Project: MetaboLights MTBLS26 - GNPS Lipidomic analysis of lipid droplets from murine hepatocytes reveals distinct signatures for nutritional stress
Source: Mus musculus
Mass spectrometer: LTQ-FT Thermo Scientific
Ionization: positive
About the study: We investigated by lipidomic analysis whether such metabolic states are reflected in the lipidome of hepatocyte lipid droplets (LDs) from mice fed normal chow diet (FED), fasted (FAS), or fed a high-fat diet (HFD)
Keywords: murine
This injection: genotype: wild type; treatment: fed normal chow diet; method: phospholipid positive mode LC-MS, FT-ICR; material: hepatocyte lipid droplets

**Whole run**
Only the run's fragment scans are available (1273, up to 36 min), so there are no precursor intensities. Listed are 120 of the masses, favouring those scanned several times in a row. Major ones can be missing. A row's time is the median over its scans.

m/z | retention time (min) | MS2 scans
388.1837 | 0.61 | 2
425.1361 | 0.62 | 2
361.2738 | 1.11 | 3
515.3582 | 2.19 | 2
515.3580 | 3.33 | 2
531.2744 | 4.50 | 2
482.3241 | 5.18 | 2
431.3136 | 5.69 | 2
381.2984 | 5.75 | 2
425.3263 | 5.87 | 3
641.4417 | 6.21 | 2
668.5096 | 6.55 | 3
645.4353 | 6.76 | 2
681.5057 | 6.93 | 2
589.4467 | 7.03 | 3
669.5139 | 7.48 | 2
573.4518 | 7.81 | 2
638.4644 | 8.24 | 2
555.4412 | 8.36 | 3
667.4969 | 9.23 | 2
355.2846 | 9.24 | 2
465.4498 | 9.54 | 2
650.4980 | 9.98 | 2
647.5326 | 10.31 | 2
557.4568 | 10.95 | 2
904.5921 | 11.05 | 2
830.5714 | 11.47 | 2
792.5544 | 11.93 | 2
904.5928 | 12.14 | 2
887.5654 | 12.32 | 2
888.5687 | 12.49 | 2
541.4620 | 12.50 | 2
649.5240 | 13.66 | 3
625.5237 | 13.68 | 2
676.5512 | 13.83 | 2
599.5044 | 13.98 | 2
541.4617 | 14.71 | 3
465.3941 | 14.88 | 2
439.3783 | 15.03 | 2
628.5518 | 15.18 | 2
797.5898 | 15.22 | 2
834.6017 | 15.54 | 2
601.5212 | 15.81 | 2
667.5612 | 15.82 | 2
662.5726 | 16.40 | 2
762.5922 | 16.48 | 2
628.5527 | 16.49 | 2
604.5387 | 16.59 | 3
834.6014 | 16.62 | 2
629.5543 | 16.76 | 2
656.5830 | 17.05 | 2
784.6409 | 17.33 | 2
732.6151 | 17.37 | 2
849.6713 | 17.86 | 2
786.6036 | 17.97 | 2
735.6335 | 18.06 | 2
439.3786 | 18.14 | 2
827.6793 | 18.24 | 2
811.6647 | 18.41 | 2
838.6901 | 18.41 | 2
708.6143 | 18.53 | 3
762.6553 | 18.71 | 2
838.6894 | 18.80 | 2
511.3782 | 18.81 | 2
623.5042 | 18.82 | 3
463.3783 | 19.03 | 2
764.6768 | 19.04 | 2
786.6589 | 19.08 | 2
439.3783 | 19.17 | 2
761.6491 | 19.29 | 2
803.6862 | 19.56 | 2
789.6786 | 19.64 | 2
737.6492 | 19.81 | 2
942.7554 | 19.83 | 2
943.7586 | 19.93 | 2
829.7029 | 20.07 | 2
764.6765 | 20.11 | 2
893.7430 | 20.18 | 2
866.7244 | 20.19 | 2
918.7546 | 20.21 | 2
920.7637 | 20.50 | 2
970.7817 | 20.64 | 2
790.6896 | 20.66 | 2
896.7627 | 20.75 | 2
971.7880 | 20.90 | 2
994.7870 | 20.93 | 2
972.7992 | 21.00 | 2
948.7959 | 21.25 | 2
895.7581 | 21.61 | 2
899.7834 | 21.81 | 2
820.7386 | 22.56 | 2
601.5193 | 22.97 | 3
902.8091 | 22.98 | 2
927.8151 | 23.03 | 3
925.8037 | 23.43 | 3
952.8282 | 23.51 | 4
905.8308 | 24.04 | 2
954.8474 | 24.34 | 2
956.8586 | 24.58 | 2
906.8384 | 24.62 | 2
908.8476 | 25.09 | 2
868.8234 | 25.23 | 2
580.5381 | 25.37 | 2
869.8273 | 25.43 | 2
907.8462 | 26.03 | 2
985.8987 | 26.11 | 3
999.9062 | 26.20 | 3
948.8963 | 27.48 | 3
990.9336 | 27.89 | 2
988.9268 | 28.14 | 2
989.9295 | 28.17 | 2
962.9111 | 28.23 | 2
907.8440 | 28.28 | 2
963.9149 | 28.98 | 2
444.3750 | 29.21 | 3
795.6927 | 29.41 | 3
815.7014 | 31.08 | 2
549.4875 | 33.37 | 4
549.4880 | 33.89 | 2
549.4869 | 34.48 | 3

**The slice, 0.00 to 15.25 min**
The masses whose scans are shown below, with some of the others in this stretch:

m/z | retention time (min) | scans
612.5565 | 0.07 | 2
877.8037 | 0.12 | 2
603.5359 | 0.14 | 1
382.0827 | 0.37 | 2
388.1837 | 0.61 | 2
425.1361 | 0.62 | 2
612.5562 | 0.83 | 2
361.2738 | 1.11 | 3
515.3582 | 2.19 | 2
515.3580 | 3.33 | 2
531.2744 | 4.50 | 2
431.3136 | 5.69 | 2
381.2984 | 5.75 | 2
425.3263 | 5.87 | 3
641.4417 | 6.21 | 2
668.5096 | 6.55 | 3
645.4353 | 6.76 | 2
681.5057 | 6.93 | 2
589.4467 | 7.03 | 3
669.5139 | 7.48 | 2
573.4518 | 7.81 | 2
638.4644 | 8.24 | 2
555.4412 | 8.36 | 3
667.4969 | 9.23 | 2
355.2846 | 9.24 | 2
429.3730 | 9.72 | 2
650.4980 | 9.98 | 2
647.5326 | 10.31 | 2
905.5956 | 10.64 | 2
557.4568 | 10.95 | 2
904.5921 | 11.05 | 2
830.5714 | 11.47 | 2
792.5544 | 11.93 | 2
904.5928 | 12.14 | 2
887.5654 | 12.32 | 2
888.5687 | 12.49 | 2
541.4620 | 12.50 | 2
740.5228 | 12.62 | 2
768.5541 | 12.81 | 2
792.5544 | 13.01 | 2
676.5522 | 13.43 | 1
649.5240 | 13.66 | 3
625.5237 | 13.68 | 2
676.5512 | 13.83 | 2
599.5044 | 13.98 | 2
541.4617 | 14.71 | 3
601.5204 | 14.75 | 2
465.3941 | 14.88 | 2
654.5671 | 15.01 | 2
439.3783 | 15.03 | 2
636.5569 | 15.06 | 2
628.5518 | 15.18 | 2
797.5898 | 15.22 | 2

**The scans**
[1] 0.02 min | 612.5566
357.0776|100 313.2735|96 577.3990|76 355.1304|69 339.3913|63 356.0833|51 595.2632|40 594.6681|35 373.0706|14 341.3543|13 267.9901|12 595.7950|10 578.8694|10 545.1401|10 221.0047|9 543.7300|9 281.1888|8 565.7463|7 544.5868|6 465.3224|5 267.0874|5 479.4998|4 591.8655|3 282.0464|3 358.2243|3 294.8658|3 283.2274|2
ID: Tentative composition C37H74NO5+. Some main peaks are unassigned, so the spectrum may be mixed.

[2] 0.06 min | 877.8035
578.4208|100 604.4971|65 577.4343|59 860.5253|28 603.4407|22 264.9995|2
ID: Tentative composition C55H106NO6+. The selected precursor is its M+1 isotope peak.

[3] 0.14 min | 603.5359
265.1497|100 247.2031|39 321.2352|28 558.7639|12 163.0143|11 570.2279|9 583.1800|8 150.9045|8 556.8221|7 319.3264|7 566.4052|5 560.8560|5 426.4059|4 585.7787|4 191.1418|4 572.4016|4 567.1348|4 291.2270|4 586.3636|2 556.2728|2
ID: Tentative composition C39H71O4+. Some main peaks are unassigned, so the spectrum may be mixed.

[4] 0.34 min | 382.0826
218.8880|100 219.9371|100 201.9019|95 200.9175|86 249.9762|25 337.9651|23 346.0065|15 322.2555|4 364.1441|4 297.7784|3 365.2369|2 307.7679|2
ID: Likely inorganic or metal-containing ion.

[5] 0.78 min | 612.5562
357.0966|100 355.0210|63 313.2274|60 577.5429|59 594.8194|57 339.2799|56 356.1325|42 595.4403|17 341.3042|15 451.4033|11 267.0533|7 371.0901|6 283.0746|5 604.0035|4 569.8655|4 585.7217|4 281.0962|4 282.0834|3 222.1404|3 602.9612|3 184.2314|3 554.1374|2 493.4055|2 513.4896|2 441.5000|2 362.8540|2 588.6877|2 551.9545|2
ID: Tentative composition C37H74NO5+. Some main peaks are unassigned, so the spectrum may be mixed.

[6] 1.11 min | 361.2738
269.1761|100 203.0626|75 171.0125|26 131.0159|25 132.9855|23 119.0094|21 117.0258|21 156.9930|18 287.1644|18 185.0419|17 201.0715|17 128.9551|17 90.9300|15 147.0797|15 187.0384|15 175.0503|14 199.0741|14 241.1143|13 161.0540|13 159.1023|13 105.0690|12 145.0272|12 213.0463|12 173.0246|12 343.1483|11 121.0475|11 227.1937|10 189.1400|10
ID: Tentative composition C23H37O3+. This scan alone may not settle the call. Some main peaks are unassigned, so the spectrum may be mixed.

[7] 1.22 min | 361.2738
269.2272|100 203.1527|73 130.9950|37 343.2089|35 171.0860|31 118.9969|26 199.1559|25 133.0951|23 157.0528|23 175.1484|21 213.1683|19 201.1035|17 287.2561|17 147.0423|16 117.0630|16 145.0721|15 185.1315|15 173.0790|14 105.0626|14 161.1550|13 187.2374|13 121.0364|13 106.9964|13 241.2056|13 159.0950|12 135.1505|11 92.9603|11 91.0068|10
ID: Tentative composition C23H37O3+. Some main peaks are unassigned, so the spectrum may be mixed.

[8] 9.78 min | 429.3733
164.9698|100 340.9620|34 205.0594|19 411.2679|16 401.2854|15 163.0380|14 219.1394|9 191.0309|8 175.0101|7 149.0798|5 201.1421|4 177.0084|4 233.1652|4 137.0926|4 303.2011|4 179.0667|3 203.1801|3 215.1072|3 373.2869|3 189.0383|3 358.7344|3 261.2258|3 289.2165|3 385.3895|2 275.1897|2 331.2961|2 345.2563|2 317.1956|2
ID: Tentative composition C29H49O2+. This scan alone may not settle the call. Some main peaks are unassigned, so the spectrum may be mixed.

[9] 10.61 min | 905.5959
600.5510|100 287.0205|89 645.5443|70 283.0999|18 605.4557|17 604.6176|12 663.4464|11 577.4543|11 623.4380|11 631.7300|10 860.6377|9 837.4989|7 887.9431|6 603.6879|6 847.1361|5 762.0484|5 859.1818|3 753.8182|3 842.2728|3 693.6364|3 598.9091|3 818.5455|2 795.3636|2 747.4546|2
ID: Tentative composition C47H87NO13P+. The selected precursor is its M+1 isotope peak.

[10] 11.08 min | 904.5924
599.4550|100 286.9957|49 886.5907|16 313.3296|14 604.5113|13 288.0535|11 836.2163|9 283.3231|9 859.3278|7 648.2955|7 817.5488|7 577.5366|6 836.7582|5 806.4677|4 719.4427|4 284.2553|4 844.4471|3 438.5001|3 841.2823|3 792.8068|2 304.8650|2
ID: Tentative composition C47H87NO13P+. This scan alone may not settle the call.
Peak assignments:
m/z 599.4550 C34H63O8+

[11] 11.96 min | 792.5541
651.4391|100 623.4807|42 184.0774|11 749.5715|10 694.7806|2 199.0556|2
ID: Tentative composition C45H79NO8P+.
Peak assignments:
m/z 184.0774 C12H10NO+
m/z 651.4391 C37H64O7P+

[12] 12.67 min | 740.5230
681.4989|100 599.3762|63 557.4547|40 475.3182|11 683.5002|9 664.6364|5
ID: Tentative composition C41H75NO8P+. This scan alone may not settle the call.
Peak assignments:
m/z 475.3182 C25H48O6P+
m/z 557.4547 C36H61O4+
m/z 599.3762 C32H56O8P+
m/z 683.5002 C39H72O7P+ (loss of C2H3NO)

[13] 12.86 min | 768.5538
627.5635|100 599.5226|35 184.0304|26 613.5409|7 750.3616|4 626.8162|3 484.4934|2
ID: Tentative composition C43H79NO8P+.

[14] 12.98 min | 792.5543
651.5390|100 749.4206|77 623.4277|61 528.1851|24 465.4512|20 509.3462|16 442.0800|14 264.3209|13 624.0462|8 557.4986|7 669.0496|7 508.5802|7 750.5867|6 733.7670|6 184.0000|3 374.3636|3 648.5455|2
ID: Ion C45H79NO8P+, likely [M+H]+ of C45H78NO8P; structure open.
Peak assignments:
m/z 508.5802 C35H74N+
m/z 651.5390 C43H71O4+

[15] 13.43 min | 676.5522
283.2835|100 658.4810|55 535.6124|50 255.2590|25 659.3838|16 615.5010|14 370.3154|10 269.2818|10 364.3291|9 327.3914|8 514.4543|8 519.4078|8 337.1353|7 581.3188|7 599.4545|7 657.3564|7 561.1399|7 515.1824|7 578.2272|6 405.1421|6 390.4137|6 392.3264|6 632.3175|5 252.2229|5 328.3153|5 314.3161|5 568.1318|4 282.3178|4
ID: Tentative composition C41H74NO6+. This scan alone may not settle the call. Some main peaks are unassigned, so the spectrum may be mixed.

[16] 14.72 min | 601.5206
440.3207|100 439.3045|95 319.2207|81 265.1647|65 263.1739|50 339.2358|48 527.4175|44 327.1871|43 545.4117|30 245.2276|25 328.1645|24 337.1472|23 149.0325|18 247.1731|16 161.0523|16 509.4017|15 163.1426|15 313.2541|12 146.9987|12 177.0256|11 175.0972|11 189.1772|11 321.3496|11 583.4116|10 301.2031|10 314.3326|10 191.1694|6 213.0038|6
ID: Tentative composition C39H69O4+. This scan alone may not settle the call. Some main peaks are unassigned, so the spectrum may be mixed.

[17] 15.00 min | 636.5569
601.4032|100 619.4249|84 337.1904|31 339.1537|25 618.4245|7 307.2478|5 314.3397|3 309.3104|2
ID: Tentative composition C39H74NO5+. This scan alone may not settle the call. Some main peaks are unassigned, so the spectrum may be mixed.

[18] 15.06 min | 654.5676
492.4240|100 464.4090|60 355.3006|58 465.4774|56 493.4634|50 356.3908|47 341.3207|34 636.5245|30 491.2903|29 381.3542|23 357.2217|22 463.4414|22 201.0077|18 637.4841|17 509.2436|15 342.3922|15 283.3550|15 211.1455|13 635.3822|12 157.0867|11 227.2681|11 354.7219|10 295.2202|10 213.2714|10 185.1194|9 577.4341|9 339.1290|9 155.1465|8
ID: Tentative composition C39H76NO6+.
Peak assignments:
m/z 157.0867 C8H13O3+
m/z 341.3207 C25H41+
m/z 355.3006 C25H39O+
m/z 356.3908 C23H50NO+
m/z 464.4090 C29H54NO3+
m/z 492.4240 C27H58NO6+
m/z 493.4634 C32H61O3+

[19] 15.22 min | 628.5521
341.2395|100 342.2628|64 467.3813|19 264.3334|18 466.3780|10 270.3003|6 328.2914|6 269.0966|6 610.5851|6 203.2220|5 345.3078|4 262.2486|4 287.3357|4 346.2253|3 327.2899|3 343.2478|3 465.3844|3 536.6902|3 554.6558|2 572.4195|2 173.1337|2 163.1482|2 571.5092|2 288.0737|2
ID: Tentative composition C37H74NO6+. Some main peaks are unassigned, so the spectrum may be mixed.

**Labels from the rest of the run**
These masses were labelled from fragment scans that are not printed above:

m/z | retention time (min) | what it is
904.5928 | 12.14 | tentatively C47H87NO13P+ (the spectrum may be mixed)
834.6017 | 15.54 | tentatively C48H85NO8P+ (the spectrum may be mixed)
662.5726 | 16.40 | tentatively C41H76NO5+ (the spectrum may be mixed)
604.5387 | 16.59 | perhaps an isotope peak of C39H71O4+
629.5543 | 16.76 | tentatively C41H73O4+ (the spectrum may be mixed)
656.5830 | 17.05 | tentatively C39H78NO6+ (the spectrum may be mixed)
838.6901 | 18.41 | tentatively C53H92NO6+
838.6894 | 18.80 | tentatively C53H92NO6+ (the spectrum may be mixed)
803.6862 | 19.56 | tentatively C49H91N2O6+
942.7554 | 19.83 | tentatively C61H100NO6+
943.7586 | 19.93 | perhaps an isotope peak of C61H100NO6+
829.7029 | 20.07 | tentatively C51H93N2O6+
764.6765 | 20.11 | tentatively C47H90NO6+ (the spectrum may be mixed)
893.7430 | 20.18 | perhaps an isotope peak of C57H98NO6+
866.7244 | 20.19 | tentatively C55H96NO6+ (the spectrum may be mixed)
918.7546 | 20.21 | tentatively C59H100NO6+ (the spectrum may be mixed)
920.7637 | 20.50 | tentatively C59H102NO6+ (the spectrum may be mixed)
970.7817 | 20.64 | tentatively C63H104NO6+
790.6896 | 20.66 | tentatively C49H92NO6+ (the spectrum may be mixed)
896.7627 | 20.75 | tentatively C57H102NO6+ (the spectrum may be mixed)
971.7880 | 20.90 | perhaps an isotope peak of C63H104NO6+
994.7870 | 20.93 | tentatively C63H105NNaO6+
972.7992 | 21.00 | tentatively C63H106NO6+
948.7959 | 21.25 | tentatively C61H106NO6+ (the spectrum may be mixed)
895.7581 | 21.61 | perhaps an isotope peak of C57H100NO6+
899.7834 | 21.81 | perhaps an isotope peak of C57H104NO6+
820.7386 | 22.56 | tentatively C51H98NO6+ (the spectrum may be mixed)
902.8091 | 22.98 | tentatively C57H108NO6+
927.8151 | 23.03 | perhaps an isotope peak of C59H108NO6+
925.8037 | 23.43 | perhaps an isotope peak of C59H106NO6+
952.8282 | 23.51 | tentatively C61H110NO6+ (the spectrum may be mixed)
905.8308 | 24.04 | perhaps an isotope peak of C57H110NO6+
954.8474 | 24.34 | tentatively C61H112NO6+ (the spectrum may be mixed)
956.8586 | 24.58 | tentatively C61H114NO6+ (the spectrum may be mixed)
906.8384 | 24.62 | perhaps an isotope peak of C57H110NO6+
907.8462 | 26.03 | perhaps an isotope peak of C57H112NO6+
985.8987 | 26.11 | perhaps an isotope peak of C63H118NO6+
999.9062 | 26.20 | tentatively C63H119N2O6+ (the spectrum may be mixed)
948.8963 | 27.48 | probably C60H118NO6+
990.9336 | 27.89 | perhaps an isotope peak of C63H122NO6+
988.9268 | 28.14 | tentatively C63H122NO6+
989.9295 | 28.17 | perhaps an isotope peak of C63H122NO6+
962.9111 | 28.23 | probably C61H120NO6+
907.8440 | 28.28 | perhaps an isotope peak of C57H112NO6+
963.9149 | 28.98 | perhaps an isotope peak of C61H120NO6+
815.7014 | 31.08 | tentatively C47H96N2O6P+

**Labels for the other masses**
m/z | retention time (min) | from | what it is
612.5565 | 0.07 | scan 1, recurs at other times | tentatively C37H74NO5+ (the spectrum may be mixed) (perhaps background, or a peak's tail)
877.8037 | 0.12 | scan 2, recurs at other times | perhaps an isotope peak of C55H106NO6+ (perhaps background, or a peak's tail)
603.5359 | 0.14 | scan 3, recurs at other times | tentatively C39H71O4+ (the spectrum may be mixed) (perhaps background, or a peak's tail)
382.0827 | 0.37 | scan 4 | probably an inorganic or metal-containing ion
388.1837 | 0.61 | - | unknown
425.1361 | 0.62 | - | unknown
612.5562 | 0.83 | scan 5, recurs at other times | tentatively C37H74NO5+ (the spectrum may be mixed) (perhaps background, or a peak's tail)
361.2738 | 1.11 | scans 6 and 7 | tentatively C23H37O3+ (the spectrum may be mixed)
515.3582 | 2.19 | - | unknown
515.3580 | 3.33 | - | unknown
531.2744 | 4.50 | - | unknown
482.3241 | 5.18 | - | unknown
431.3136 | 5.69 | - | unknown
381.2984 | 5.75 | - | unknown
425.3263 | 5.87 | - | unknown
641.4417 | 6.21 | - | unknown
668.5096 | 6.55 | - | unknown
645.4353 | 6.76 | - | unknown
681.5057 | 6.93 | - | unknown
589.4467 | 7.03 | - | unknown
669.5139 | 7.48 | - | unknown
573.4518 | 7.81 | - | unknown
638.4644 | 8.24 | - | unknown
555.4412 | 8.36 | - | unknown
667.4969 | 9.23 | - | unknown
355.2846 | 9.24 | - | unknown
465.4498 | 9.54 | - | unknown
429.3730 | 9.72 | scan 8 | tentatively C29H49O2+ (the spectrum may be mixed)
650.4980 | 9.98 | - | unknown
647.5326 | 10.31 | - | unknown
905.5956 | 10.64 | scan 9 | perhaps an isotope peak of C47H87NO13P+
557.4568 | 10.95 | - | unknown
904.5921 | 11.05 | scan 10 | tentatively C47H87NO13P+
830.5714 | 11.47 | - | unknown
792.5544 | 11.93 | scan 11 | tentatively C45H79NO8P+
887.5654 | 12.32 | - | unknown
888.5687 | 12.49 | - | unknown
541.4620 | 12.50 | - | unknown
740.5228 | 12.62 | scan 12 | tentatively C41H75NO8P+
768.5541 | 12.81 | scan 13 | tentatively C43H79NO8P+
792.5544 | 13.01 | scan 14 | probably C45H78NO8P [M+H]+
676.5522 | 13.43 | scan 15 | tentatively C41H74NO6+ (the spectrum may be mixed)
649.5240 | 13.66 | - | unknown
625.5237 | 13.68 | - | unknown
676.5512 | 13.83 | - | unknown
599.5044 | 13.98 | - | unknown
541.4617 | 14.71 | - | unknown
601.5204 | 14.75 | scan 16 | tentatively C39H69O4+ (the spectrum may be mixed)
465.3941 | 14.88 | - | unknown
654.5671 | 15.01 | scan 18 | tentatively C39H76NO6+
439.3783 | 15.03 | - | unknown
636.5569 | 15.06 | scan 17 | tentatively C39H74NO5+ (the spectrum may be mixed)
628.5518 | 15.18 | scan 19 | tentatively C37H74NO6+ (the spectrum may be mixed)
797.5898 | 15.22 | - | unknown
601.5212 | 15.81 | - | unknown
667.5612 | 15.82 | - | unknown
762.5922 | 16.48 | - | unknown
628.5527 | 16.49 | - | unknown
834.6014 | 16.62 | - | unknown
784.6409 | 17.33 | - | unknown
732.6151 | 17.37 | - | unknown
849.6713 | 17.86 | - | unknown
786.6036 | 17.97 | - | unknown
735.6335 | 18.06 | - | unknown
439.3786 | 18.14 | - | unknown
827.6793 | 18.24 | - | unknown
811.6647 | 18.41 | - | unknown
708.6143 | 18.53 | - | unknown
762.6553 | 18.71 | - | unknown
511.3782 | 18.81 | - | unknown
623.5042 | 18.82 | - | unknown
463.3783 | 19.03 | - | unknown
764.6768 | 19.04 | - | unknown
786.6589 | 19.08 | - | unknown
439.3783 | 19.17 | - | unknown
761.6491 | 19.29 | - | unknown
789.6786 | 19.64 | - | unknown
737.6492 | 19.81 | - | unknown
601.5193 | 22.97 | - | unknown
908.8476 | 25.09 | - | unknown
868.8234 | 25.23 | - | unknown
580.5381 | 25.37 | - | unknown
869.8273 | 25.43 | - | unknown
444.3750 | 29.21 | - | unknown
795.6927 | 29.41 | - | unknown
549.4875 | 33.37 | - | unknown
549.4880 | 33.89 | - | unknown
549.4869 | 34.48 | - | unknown